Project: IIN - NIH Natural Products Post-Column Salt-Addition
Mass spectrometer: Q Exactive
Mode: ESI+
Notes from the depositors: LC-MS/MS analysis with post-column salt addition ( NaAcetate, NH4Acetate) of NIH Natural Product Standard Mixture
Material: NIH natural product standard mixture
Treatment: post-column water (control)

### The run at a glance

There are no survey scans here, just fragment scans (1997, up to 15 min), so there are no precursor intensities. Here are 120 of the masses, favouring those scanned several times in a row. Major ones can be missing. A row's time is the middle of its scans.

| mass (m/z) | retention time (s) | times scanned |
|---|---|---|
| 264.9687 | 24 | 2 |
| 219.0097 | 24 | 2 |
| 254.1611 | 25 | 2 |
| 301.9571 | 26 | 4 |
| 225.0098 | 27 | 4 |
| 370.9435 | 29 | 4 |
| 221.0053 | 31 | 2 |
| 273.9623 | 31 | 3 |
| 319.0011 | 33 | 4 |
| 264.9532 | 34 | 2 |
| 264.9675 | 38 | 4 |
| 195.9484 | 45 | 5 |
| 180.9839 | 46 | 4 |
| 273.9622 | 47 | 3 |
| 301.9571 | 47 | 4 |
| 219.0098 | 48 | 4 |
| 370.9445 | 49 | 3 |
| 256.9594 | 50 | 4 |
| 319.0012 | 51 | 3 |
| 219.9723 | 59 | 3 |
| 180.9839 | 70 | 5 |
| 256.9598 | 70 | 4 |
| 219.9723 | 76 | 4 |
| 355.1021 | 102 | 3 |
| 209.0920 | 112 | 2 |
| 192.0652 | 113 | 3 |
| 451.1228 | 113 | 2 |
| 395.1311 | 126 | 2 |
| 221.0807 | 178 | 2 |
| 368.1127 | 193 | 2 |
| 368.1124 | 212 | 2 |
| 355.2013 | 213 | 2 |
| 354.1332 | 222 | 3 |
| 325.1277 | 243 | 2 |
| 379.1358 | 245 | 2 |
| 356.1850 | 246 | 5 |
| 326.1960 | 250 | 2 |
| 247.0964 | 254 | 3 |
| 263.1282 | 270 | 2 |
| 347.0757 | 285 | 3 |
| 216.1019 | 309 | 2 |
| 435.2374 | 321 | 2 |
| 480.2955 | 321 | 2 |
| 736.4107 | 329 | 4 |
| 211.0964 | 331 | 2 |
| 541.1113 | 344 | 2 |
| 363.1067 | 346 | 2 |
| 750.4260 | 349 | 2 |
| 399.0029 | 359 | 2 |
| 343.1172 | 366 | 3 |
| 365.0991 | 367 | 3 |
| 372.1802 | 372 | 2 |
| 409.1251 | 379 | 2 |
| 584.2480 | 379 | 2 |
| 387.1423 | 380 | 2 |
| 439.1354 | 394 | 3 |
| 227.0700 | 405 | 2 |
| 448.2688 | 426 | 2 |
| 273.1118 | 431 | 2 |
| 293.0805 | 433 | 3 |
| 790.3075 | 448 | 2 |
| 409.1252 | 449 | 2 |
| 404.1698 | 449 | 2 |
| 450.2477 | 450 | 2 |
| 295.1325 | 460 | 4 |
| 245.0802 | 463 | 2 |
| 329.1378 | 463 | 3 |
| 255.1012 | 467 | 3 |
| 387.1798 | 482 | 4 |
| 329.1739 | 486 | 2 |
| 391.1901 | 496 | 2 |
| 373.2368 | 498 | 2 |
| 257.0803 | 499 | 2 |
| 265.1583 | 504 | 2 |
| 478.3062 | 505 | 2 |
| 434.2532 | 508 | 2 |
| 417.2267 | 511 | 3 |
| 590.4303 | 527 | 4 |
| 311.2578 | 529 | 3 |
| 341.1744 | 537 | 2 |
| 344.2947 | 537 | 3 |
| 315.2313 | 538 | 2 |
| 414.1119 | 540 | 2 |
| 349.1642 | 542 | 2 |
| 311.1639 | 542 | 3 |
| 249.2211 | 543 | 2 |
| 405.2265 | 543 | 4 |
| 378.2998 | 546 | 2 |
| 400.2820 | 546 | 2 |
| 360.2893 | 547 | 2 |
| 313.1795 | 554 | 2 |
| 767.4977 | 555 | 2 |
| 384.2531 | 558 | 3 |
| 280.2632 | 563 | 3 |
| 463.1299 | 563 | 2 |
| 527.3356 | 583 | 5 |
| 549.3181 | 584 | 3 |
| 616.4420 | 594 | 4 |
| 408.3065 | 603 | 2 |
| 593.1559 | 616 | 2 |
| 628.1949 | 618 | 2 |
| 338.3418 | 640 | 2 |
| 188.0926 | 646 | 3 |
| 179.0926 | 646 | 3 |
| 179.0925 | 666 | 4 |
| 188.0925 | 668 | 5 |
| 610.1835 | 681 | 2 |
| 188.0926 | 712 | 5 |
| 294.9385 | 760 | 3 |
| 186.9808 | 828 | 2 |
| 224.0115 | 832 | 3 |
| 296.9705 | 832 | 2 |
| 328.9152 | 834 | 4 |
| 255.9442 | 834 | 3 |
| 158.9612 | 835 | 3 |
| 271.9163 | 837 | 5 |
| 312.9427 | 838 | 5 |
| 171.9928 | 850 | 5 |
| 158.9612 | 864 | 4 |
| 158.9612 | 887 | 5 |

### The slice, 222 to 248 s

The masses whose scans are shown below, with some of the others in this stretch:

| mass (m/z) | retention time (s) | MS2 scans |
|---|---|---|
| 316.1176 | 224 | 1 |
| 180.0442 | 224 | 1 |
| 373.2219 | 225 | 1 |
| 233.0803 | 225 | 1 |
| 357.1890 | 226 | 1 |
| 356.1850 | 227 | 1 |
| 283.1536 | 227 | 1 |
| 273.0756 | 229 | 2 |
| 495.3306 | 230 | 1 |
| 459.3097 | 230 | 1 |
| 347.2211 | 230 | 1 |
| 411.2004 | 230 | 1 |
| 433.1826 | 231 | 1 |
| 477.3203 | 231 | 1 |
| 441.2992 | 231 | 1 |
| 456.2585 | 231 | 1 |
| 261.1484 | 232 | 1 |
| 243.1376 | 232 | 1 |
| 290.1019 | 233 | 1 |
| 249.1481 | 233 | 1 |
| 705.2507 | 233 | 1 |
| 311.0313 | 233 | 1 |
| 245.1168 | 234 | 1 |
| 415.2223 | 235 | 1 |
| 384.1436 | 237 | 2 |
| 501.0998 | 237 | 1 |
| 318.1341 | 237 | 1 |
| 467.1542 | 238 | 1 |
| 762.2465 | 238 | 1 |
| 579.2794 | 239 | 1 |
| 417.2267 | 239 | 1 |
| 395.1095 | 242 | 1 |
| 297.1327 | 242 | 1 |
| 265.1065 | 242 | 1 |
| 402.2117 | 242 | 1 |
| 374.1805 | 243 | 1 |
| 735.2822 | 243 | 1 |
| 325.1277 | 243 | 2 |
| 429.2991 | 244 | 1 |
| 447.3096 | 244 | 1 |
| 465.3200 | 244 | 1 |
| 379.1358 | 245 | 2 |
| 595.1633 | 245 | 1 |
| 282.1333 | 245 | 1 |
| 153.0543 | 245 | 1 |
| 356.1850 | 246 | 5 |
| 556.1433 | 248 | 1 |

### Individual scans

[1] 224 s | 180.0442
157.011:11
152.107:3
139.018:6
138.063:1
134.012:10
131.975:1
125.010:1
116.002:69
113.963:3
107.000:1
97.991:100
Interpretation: Likely calcium adduct ion: CaC6H10N3O+.

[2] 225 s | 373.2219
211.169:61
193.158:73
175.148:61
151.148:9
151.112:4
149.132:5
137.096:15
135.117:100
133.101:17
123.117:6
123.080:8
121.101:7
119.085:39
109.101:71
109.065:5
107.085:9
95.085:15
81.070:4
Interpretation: C19H33O7+; most likely C19H32O7 as [M+H]+. No structure assigned. Class: Fatty Acyls.
Structure candidates for C19H32O7 [M+H]+, most likely first:
- CC1=CC(=O)CC(C)(C)C1CCC(C)OC1OC(CO)C(O)C(O)C1O (0.12)
- other (0.88)
Assigned peaks:
- 81.070: C6H9+
- 95.085: C7H11+
- 107.085: C8H11+
- 109.065: C7H9O+
- 109.101: C8H13+
- 119.085: C9H11+
- 121.101: C9H13+
- 123.080: C8H11O+
- 123.117: C9H15+
- 133.101: C10H13+
- 135.117: C10H15+
- 137.096: C9H13O+
- 149.132: C11H17+
- 151.112: C10H15O+
- 151.148: C11H19+
- 175.148: C13H19+ (loss of C6H14O7)
- 193.158: C13H21O+ (loss of C6H12O6)
- 211.169: C13H23O2+ (loss of C6H10O5)

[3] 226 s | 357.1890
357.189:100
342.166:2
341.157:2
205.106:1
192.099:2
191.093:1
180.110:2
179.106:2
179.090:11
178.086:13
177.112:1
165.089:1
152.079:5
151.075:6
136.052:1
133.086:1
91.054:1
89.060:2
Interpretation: The ion is C21H26NO4+. The selected precursor is its M+1 isotope peak.

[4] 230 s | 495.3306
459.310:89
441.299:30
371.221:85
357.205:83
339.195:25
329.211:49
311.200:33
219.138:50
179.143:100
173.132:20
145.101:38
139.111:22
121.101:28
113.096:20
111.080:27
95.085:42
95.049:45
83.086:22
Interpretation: [M+H]+ of C28H46O7; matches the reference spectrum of CC(CC(O)C(C)(O)C1CCC2(O)C3=C(CCC12C)C1(C)CC(O)C(O)CC1C(=O)C3)C(C)(C)O.
Assigned peaks:
- 83.086: C6H11+
- 95.049: C6H7O+
- 95.085: C7H11+
- 111.080: C7H11O+
- 113.096: C7H13O+
- 121.101: C9H13+
- 139.111: C9H15O+
- 145.101: C11H13+
- 173.132: C13H17+
- 179.143: C12H19O+
- 219.138: C14H19O2+
- 441.299: C28H41O4+ (loss of 3 H2O)
- 459.310: C28H43O5+ (loss of 2 H2O)

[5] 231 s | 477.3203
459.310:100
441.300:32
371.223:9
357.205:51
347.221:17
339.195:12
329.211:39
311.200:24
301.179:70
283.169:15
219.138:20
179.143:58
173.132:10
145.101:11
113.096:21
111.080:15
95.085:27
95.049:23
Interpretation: Appears at about the same time as scan 4, and together they fit one molecule, C28H46O7, as [M+H]+ there and [M+H-H2O]+ here. From this scan alone: [M+H-H2O]+ of C28H46O7; best candidate, uncertain: Makisteron-A, CC(CC(O)C(C)(O)C1CCC2(O)C3=CC(=O)C4CC(O)C(O)CC4(C)C3CCC12C)C(C)(C)O. Class: Steroids and steroid derivatives.
Structure candidates, most likely first:
- Makisteron-A, CC(CC(O)C(C)(O)C1CCC2(O)C3=CC(=O)C4CC(O)C(O)CC4(C)C3CCC12C)C(C)(C)O as [M+H-H2O]+ (0.56)
- CC(C)C(C)C1OC1C(C)(O)C1CCC2(O)C3=CC(=O)C4CC(O)C(O)CC4(C)C3CCC12C as [M+H]+ (0.14)
- makisterone B, CC(CO)C(C)CC(O)C(C)(O)C1CCC2(O)C3=CC(=O)C4CC(O)C(O)CC4(C)C3CCC12C as [M+H-H2O]+ (0.06)
- Panuosterone, CC(C)C(C)(O)CC(O)C(C)(O)C1CCC2(O)C3=CC(=O)C4CC(O)C(O)CC4(C)C3CCC12C as [M+H-H2O]+ (0.04)
- other (0.20)
Assigned peaks:
- 95.049: C6H7O+
- 95.085: C7H11+
- 111.080: C7H11O+
- 113.096: C7H13O+
- 145.101: C11H13+
- 173.132: C13H17+
- 179.143: C12H19O+
- 219.138: C14H19O2+
- 301.179: C19H25O3+ (loss of C9H20O3)
- 329.211: C21H29O3+ (loss of C7H16O3)
- 347.221: C21H31O4+ (loss of C7H14O2)
- 441.300: C28H41O4+ (loss of 2 H2O)
- 459.310: C28H43O5+ (loss of H2O)

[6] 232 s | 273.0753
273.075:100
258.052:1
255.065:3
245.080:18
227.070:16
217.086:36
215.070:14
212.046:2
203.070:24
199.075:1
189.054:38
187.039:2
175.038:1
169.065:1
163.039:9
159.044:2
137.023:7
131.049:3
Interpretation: [M+H]+, C15H12O5, c1(=O)ccc2ccc(OC)c(C3=C(C)COC3=O)c2o1, 7-methoxy-8-(3-methyl-5-oxo-2H-furan-4-yl)chromen-2-one [level 2]. Compound class: Phenylpropanoids and polyketides > Coumarins and derivatives.
Assigned peaks:
- 131.049: C9H7O+ (loss of C6H6O4)
- 137.023: C7H5O3+ (loss of C8H8O2)
- 159.044: C10H7O2+ (loss of C5H6O3)
- 163.039: C9H7O3+ (loss of C6H6O2)
- 169.065: C12H9O+ (loss of C3H4O4)
- 175.038: C10H7O3+ from *c1c(OC)ccc2ccc(=O)oc12
- 187.039: C11H7O3+ (loss of C4H6O2)
- 189.054: C11H9O3+ (loss of C4H4O2)
- 199.075: C13H11O2+ (loss of C2H2O3)
- 203.070: C12H11O3+ (loss of C3H2O2)
- 215.070: C13H11O3+ (loss of C2H2O2)
- 217.086: C13H13O3+ (loss of C2O2)
- 227.070: C14H11O3+ (loss of CH2O2)
- 245.080: C14H13O4+ (loss of CO)
- 255.065: C15H11O4+ (loss of H2O)
- 273.075: C15H13O5+ precursor

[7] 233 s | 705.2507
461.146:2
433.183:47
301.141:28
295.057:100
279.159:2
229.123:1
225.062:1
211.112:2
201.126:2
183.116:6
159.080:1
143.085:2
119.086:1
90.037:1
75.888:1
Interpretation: Formula candidates: C36H42NaO13+ 0.65. Top candidate: [M+Na]+ of C36H42O13. Under C36H42NaO13+: fragments: 433.183 C21H30NaO8+, 301.141 C16H22NaO4+, 295.057 C15H12NaO5+, 183.116 C14H15+.

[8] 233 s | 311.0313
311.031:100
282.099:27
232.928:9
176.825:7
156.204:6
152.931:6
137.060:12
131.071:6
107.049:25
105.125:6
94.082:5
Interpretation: Comes out with scan 6, and the two masses fit one molecule, C15H12O5, as [M+H]+ there and [M+K]+ here. The ion is then C15H12KO5+.

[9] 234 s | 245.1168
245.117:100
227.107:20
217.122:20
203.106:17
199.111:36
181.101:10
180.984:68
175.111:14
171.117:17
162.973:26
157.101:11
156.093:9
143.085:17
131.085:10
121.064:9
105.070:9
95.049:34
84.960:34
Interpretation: The ion is C15H17O3+.
Assigned peaks:
- 95.049: C6H7O+ (loss of C9H10O2)
- 105.070: C8H9+ (loss of C7H8O3)
- 121.064: C8H9O+ (loss of C7H8O2)
- 131.085: C10H11+ (loss of C5H6O3)
- 143.085: C11H11+ (loss of C4H6O3)
- 156.093: C12H12+•
- 157.101: C12H13+ (loss of C3H4O3)
- 171.117: C13H15+ (loss of C2H2O3)
- 175.111: C12H15O+ (loss of C3H2O2)
- 181.101: C14H13+ (loss of CH2O2 + H2O)
- 199.111: C14H15O+ (loss of CH2O2)
- 203.106: C13H15O2+ (loss of C2H2O)
- 217.122: C14H17O2+ (loss of CO)
- 227.107: C15H15O2+ (loss of H2O)
- 245.117: C15H17O3+ precursor

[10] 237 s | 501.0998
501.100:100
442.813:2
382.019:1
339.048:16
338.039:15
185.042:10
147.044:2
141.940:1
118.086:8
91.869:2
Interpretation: [M+Na]+ of C22H22O12; a weak lead is Isorhamnetin-3-O-glucoside, COc1cc(-c2oc3cc(O)cc(O)c3c(=O)c2OC2OC(CO)C(O)C(O)C2O)ccc1O or something close to it. Class: Flavonoids.
Assigned peaks:
- 147.044: C9H7O2+
- 185.042: C6H10NaO5+
- 338.039: C16H11NaO7+•
- 339.048: C16H12NaO7+ (loss of C6H10O5)
- 501.100: C22H22NaO12+ precursor

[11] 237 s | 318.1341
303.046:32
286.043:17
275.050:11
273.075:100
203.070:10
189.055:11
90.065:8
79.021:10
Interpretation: Best ion formula, uncertain: C17H20NO5+. A better scan would help confirm this.
Assigned peaks:
- 189.055: C11H9O3+ (loss of C6H11NO2)
- 203.070: C12H11O3+ (loss of C5H9NO2)
- 273.075: C15H13O5+ (loss of C2H7N)

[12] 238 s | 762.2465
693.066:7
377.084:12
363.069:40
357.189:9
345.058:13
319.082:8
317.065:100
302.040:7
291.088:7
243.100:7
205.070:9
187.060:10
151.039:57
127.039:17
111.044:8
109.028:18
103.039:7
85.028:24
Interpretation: Fragments with one fitting formula: 127.039 C6H7O3+, 111.044 C6H7O2+, 109.028 C6H5O2+, 103.039 C4H7O3+, 85.028 C4H5O2+.

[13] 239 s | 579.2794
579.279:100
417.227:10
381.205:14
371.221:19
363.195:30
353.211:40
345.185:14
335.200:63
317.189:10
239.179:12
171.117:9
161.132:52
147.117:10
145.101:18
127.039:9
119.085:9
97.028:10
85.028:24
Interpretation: Likely Hellebrigenin glucoside, CC12CCC3C(CCC4(O)CC(OC5OC(CO)C(O)C(O)C5O)CCC34C=O)C1(O)CCC2c1ccc(=O)oc1 or a close isomer (C30H42O11, [M+H]+). Class: Steroids and steroid derivatives.
Structure candidates for C30H42O11 [M+H]+, most likely first:
- Hellebrigenin glucoside, CC12CCC3C(CCC4(O)CC(OC5OC(CO)C(O)C(O)C5O)CCC34C=O)C1(O)CCC2c1ccc(=O)oc1 (0.18)
- CC12CCC3C(CCC4CC(OC5OC(CO)C(O)C(O)C5O)CCC43C=O)C1(O)CC(O)C2c1ccc(=O)oc1 (0.04)
- other (0.78)
Assigned peaks:
- 85.028: C4H5O2+
- 97.028: C5H5O2+
- 119.085: C9H11+
- 127.039: C6H7O3+
- 145.101: C11H13+
- 147.117: C11H15+
- 161.132: C12H17+
- 171.117: C13H15+
- 239.179: C18H23+
- 317.189: C23H25O+
- 335.200: C23H27O2+
- 353.211: C23H29O3+
- 371.221: C23H31O4+
- 381.205: C24H29O4+ (loss of C6H14O7)
- 417.227: C24H33O6+ (loss of C6H10O5)
- 579.279: C30H43O11+ precursor

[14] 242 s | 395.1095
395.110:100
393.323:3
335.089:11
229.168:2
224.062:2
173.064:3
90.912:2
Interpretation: The ion is C17H24KO8+. This ion alone may not settle the call.

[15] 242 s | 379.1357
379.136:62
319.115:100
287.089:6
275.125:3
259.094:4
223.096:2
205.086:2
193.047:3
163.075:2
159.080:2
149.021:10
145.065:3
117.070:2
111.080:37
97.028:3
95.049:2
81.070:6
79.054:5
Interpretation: The ion is C17H24NaO8+. Class: Carboxylic acids and derivatives.
Assigned peaks:
- 79.054: C6H7+
- 81.070: C6H9+
- 111.080: C7H11O+
- 149.021: C6H6NaO3+
- 287.089: C14H16NaO5+ (loss of C3H8O3)
- 319.115: C15H20NaO6+ (loss of C2H4O2)
- 379.136: C17H24NaO8+ precursor

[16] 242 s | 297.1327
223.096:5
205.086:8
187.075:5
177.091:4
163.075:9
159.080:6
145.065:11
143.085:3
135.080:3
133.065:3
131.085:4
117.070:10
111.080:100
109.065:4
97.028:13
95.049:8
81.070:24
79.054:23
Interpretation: Best ion formula, uncertain: C15H21O6+.
Assigned peaks:
- 79.054: C6H7+
- 81.070: C6H9+
- 95.049: C6H7O+
- 97.028: C5H5O2+
- 109.065: C7H9O+ (loss of C8H12O5)
- 111.080: C7H11O+ (loss of C8H10O5)
- 117.070: C9H9+ (loss of C6H12O6)
- 131.085: C10H11+ (loss of C5H10O6)
- 145.065: C10H9O+ (loss of C5H12O5)
- 159.080: C11H11O+ (loss of C4H10O5)
- 163.075: C10H11O2+ (loss of C5H10O4)
- 187.075: C12H11O2+
- 205.086: C12H13O3+ (loss of C3H8O3)
- 223.096: C12H15O4+ (loss of C3H6O2)

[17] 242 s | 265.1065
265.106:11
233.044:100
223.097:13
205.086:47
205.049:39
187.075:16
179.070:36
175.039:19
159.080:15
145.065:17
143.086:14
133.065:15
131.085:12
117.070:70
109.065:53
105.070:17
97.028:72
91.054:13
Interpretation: Best ion formula, uncertain: C14H17O5+.
Assigned peaks:
- 91.054: C7H7+ (loss of C7H10O5)
- 97.028: C5H5O2+ (loss of C9H12O3)
- 105.070: C8H9+ (loss of C6H8O5)
- 109.065: C7H9O+ (loss of C7H8O4)
- 117.070: C9H9+ (loss of C5H8O5)
- 131.085: C10H11+ (loss of C4H6O5)
- 133.065: C9H9O+ (loss of C5H8O4)
- 143.086: C11H11+ (loss of C3H6O5)
- 145.065: C10H9O+ (loss of C4H8O4)
- 159.080: C11H11O+ (loss of C3H6O4)
- 175.039: C10H7O3+ (loss of C4H10O2)
- 179.070: C10H11O3+ (loss of C4H6O2)
- 187.075: C12H11O2+ (loss of C2H6O3)
- 205.049: C11H9O4+ (loss of C3H8O)
- 205.086: C12H13O3+ (loss of C2H4O2)
- 223.097: C12H15O4+ (loss of C2H2O)
- 265.106: C14H17O5+ precursor

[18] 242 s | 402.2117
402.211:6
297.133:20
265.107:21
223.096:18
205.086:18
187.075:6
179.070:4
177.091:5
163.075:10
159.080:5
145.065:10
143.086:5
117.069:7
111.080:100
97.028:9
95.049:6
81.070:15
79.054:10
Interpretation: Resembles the [M+NH4]+ spectrum of [(E)-3-acetyloxy-7-hydroxy-6-methoxy-7-(6-oxo-2,3-dihydropyran-2-yl)hept-4-en-2-yl] acetate (COC(C=CC(OC(C)=O)C(C)OC(C)=O)C(O)C1CC=CC(=O)O1, m/z 374.1809); the precursor differs by +C2H4. Formula C19H28O8, [M+NH4]+. The formula is firmer than the structure.
Assigned peaks:
- 79.054: C6H7+
- 81.070: C6H9+
- 95.049: C6H7O+
- 97.028: C5H5O2+
- 111.080: C7H11O+
- 117.069: C9H9+
- 143.086: C11H11+
- 145.065: C10H9O+
- 159.080: C11H11O+
- 163.075: C10H11O2+
- 177.091: C11H13O2+
- 179.070: C10H11O3+
- 187.075: C12H11O2+
- 205.086: C12H13O3+
- 223.096: C12H15O4+ (loss of C7H17NO4)
- 297.133: C15H21O6+ (loss of C4H11NO2)
- 402.211: C19H32NO8+ precursor

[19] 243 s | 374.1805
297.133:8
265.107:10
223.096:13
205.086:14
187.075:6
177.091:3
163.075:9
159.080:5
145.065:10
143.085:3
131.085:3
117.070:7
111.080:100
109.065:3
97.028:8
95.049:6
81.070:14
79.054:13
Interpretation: Level 2: [(E)-3-acetyloxy-7-hydroxy-6-methoxy-7-(6-oxo-2,3-dihydropyran-2-yl)hept-4-en-2-yl] acetate | C17H24O8 | [M+NH4]+ | COC(C=CC(OC(C)=O)C(C)OC(C)=O)C(O)C1CC=CC(=O)O1. Compound class: Organic acids and derivatives > Carboxylic acids and derivatives.
Assigned peaks:
- 79.054: C6H7+
- 81.070: C6H9+
- 95.049: C6H7O+
- 97.028: C5H5O2+ from *C1CC=CC(=O)O1
- 109.065: C7H9O+
- 111.080: C7H11O+
- 117.070: C9H9+
- 131.085: C10H11+
- 143.085: C11H11+
- 145.065: C10H9O+
- 159.080: C11H11O+
- 163.075: C10H11O2+
- 177.091: C11H13O2+ (loss of C6H15NO6)
- 187.075: C12H11O2+
- 205.086: C12H13O3+
- 223.096: C12H15O4+ (loss of C5H13NO4)
- 265.107: C14H17O5+
- 297.133: C15H21O6+ (loss of C2H7NO2)

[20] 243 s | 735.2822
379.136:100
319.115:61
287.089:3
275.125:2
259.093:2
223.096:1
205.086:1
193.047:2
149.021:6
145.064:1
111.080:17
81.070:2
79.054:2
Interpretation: Appears at about the same time as scan 19, and together they fit one molecule, C17H24O8, as [M+NH4]+ there and [2M+Na]+ here. So this ion is probably C34H48NaO16+.
Assigned peaks:
- 111.080: C7H11O+
- 149.021: C6H6NaO3+
- 319.115: C15H20NaO6+
- 379.136: C17H24NaO8+

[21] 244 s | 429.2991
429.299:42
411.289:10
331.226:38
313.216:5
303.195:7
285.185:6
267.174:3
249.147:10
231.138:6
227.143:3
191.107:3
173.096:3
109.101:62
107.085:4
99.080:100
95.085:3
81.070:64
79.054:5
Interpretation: The ion is C27H41O4+.
Assigned peaks:
- 79.054: C6H7+
- 81.070: C6H9+
- 99.080: C6H11O+
- 109.101: C8H13+
- 231.138: C15H19O2+ (loss of C12H22O2)
- 249.147: C15H21O3+ (loss of C12H20O)
- 285.185: C19H25O2+ (loss of C8H16O2)
- 303.195: C19H27O3+ (loss of C8H14O)
- 313.216: C21H29O2+ (loss of C6H12O2)
- 331.226: C21H31O3+ (loss of C6H10O)
- 411.289: C27H39O3+ (loss of H2O)
- 429.299: C27H41O4+ precursor

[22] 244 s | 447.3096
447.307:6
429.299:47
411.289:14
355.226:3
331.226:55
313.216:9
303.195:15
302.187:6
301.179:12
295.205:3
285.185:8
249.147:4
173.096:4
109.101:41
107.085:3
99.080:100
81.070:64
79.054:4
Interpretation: [M+H-H2O]+ of Ecdysone (C27H44O6); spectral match. CC(C(O)CCC(C)(C)O)C1CCC2(O)C3=CC(=O)C4CC(O)C(O)CC4(C)C3CCC12C. Belongs to Lipids and lipid-like molecules / Steroids and steroid derivatives.
Assigned peaks:
- 79.054: C6H7+
- 81.070: C6H9+
- 99.080: C6H11O+
- 107.085: C8H11+
- 109.101: C8H13+
- 173.096: C12H13O+
- 285.185: C19H25O2+ (loss of C8H18O3)
- 301.179: C19H25O3+ (loss of C8H18O2)
- 303.195: C19H27O3+ (loss of C8H16O2)
- 313.216: C21H29O2+ (loss of C6H14O3)
- 331.226: C21H31O3+ (loss of C6H12O2)
- 411.289: C27H39O3+ (loss of 2 H2O)
- 429.299: C27H41O4+ (loss of H2O)
- 447.307: C27H43O5+ precursor

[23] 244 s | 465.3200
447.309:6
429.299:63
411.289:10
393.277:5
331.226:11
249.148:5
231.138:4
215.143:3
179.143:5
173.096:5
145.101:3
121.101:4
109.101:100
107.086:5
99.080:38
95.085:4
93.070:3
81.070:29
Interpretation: Comes out with scan 22, and together they fit one molecule, C27H44O6, as [M+H-H2O]+ there and [M+H]+ here. [M+H]+ of C27H44O6; a weak lead is Ecdysone, CC(C(O)CCC(C)(C)O)C1CCC2(O)C3=CC(=O)C4CC(O)C(O)CC4(C)C3CCC12C or something close to it. Class: Steroids and steroid derivatives.
Structure candidates for C27H44O6 [M+H]+, most likely first:
- Ecdysone, CC(C(O)CCC(C)(C)O)C1CCC2(O)C3=CC(=O)C4CC(O)C(O)CC4(C)C3CCC12C (0.30)
- CC(C)(O)CCC(O)C(C)(O)C1CCC2C3=CC(=O)C4CC(O)C(O)CC4(C)C3CCC21C (0.19)
- 2-Deoxy-20-hydroxyecdysone, CC(C)(O)CCC(O)C(C)(O)C1CCC2(O)C3=CC(=O)C4CC(O)CCC4(C)C3CCC12C (0.05)
- Ponasterone A, CC(C)CCC(O)C(C)(O)C1CCC2(O)C3=CC(=O)C4CC(O)C(O)CC4(C)C3CCC12C (0.04)
- other (0.42)
Assigned peaks:
- 81.070: C6H9+
- 99.080: C6H11O+
- 107.086: C8H11+
- 109.101: C8H13+
- 173.096: C12H13O+
- 179.143: C12H19O+
- 249.148: C15H21O3+
- 331.226: C21H31O3+ (loss of C6H14O3)
- 393.277: C27H37O2+
- 411.289: C27H39O3+ (loss of 3 H2O)
- 429.299: C27H41O4+ (loss of 2 H2O)
- 447.309: C27H43O5+ (loss of H2O)

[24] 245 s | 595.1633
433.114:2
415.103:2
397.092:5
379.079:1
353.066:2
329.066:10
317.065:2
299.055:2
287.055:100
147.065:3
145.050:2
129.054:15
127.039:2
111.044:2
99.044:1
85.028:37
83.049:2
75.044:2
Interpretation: The ion is C27H31O15+. Class: Flavonoids.
Assigned peaks:
- 85.028: C4H5O2+
- 129.054: C6H9O3+
- 287.055: C15H11O6+
- 329.066: C17H13O7+
- 397.092: C21H17O8+ (loss of C6H14O7)

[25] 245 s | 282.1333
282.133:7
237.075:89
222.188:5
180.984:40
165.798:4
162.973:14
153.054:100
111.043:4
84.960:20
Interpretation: Best ion formula, uncertain: C14H20NO5+.
Assigned peaks:
- 111.043: C6H7O2+ (loss of C8H13NO3)
- 153.054: C8H9O3+ (loss of C6H11NO2)
- 237.075: C12H13O5+ (loss of C2H7N)
- 282.133: C14H20NO5+ precursor

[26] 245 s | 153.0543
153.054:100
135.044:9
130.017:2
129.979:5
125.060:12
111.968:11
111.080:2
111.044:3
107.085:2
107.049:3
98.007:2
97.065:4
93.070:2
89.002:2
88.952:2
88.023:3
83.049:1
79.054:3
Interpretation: The ion is C8H9O3+.
Assigned peaks:
- 79.054: C6H7+ (loss of C2H2O3)
- 83.049: C5H7O+ (loss of C3H2O2)
- 97.065: C6H9O+ (loss of C2O2)
- 107.049: C7H7O+ (loss of CH2O2)
- 111.044: C6H7O2+ (loss of C2H2O)
- 125.060: C7H9O2+ (loss of CO)
- 135.044: C8H7O2+ (loss of H2O)
- 153.054: C8H9O3+ precursor

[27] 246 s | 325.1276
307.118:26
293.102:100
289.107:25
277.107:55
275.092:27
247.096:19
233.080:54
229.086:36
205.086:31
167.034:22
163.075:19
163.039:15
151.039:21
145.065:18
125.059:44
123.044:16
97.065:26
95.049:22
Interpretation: C16H21O7+; most likely C16H20O7 as [M+H]+. No structure assigned.
Assigned peaks:
- 95.049: C6H7O+
- 97.065: C6H9O+
- 123.044: C7H7O2+
- 125.059: C7H9O2+
- 145.065: C10H9O+ (loss of C6H12O6)
- 151.039: C8H7O3+ (loss of C8H14O4)
- 163.039: C9H7O3+ (loss of C7H14O4)
- 163.075: C10H11O2+ (loss of C6H10O5)
- 167.034: C8H7O4+ (loss of C8H14O3)
- 205.086: C12H13O3+ (loss of C4H8O4)
- 229.086: C14H13O3+
- 233.080: C13H13O4+ (loss of C3H8O3)
- 247.096: C14H15O4+ (loss of C2H6O3)
- 275.092: C15H15O5+
- 277.107: C15H17O5+ (loss of CH4O2)
- 289.107: C16H17O5+ (loss of 2 H2O)
- 293.102: C15H17O6+ (loss of CH4O)

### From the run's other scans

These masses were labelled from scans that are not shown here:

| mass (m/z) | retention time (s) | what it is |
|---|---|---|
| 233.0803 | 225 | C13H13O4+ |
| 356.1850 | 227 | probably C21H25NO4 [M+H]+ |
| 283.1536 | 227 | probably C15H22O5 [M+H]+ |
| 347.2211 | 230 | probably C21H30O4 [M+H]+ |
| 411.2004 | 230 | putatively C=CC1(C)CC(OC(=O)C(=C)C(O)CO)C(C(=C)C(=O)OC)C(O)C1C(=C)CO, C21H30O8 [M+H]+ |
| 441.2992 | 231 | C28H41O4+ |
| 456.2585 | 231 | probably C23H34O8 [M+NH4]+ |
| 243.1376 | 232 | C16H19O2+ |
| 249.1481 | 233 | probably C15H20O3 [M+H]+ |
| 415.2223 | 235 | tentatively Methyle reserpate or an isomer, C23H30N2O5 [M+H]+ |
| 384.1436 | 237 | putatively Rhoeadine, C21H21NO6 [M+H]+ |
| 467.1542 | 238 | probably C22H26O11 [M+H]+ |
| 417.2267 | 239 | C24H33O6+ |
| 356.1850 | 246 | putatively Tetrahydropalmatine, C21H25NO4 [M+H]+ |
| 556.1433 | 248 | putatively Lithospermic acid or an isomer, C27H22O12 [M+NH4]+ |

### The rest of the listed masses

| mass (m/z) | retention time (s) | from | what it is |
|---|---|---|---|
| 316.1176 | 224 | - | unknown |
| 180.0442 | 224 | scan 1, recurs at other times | probably a calcium adduct ion (perhaps background, or a peak's tail) |
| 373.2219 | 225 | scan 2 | probably C19H32O7 [M+H]+ |
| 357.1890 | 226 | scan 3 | perhaps an isotope peak of C21H26NO4+ |
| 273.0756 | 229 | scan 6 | putatively 7-methoxy-8-(3-methyl-5-oxo-2H-furan-4-yl)chromen-2-one, C15H12O5 [M+H]+ |
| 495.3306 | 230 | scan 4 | putatively CC(CC(O)C(C)(O)C1CCC2(O)C3=C(CCC12C)C1(C)CC(O)C(O)CC1C(=O)C3)C(C)(C)O, C28H46O7 [M+H]+ |
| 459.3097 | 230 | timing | probably [M+H-2H2O]+ of the molecule that gives 495.3306 (C28H46O7) |
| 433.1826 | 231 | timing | probably [M+Na]+ of the molecule that gives 411.2004 (C21H30O8) |
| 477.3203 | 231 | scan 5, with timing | tentatively Makisteron-A, C28H46O7 [M+H-H2O]+, though it may just be [M+H-H2O]+ of the molecule that gives 495.3306 (C28H46O7) |
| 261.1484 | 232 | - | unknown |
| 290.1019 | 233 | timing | probably [M+NH4]+ of the molecule that gives 273.0756 (C15H12O5) |
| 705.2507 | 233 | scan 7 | unknown |
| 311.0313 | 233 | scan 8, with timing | probably [M+K]+ of the molecule that gives 273.0756 (C15H12O5) |
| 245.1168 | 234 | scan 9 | C15H17O3+ |
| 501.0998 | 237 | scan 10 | tentatively Isorhamnetin-3-O-glucoside or an isomer, C22H22O12 [M+Na]+ |
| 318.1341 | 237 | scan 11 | tentatively C17H20NO5+ |
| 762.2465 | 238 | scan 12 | unknown |
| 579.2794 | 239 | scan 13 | likely Hellebrigenin glucoside or an isomer, C30H42O11 [M+H]+ |
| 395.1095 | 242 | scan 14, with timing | probably [M+K]+ of the molecule that gives 374.1805 (C17H24O8) |
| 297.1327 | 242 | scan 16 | tentatively C15H21O6+ |
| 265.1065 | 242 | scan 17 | tentatively C14H17O5+ |
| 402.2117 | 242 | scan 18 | probably C19H28O8 [M+NH4]+ |
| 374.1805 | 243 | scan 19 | putatively [(E)-3-acetyloxy-7-hydroxy-6-methoxy-7-(6-oxo-2,3-dihydropyran-2-yl)hept-4-en-2-yl] acetate, C17H24O8 [M+NH4]+ |
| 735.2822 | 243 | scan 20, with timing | probably [2M+Na]+ of the molecule that gives 374.1805 (C17H24O8) |
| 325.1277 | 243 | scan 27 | probably C16H20O7 [M+H]+ |
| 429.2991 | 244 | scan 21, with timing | probably [M+H-2H2O]+ of the molecule that gives 447.3096 (putatively Ecdysone) |
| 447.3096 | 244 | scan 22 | putatively Ecdysone, C27H44O6 [M+H-H2O]+ |
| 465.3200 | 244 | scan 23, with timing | probably [M+H]+ of the molecule that gives 447.3096 (putatively Ecdysone) |
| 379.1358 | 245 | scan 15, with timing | probably [M+Na]+ of the molecule that gives 374.1805 (C17H24O8) |
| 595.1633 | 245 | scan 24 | C27H31O15+ |
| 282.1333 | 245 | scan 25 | tentatively C14H20NO5+ |
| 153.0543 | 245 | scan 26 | C8H9O3+ |

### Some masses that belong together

- At 229 s, 3 masses probably come from one molecule, putatively 7-methoxy-8-(3-methyl-5-oxo-2H-furan-4-yl)chromen-2-one (C15H12O5): 273.0756 [M+H]+, 290.1019 [M+NH4]+ and 311.0313 [M+K]+.
- At 230 s, 2 masses probably come from one molecule, putatively CC(CC(O)C(C)(O)C1CCC2(O)C3=C(CCC12C)C1(C)CC(O)C(O)CC1C(=O)C3)C(C)(C)O (C28H46O7): 495.3306 [M+H]+ and 459.3097 [M+H-2H2O]+.
- At 230 s, 2 masses probably come from one molecule, putatively C=CC1(C)CC(OC(=O)C(=C)C(O)CO)C(C(=C)C(=O)OC)C(O)C1C(=C)CO (C21H30O8): 411.2004 [M+H]+ and 433.1826 [M+Na]+.
- At 243 s, 4 masses probably come from one molecule, putatively [(E)-3-acetyloxy-7-hydroxy-6-methoxy-7-(6-oxo-2,3-dihydropyran-2-yl)hept-4-en-2-yl] acetate (C17H24O8): 374.1805 [M+NH4]+, 379.1358 [M+Na]+, 395.1095 [M+K]+ and 735.2822 [2M+Na]+.
- At 244 s, 3 masses probably come from one molecule, putatively Ecdysone (C27H44O6): 447.3096 [M+H-H2O]+, 465.3200 [M+H]+ and 429.2991 [M+H-2H2O]+.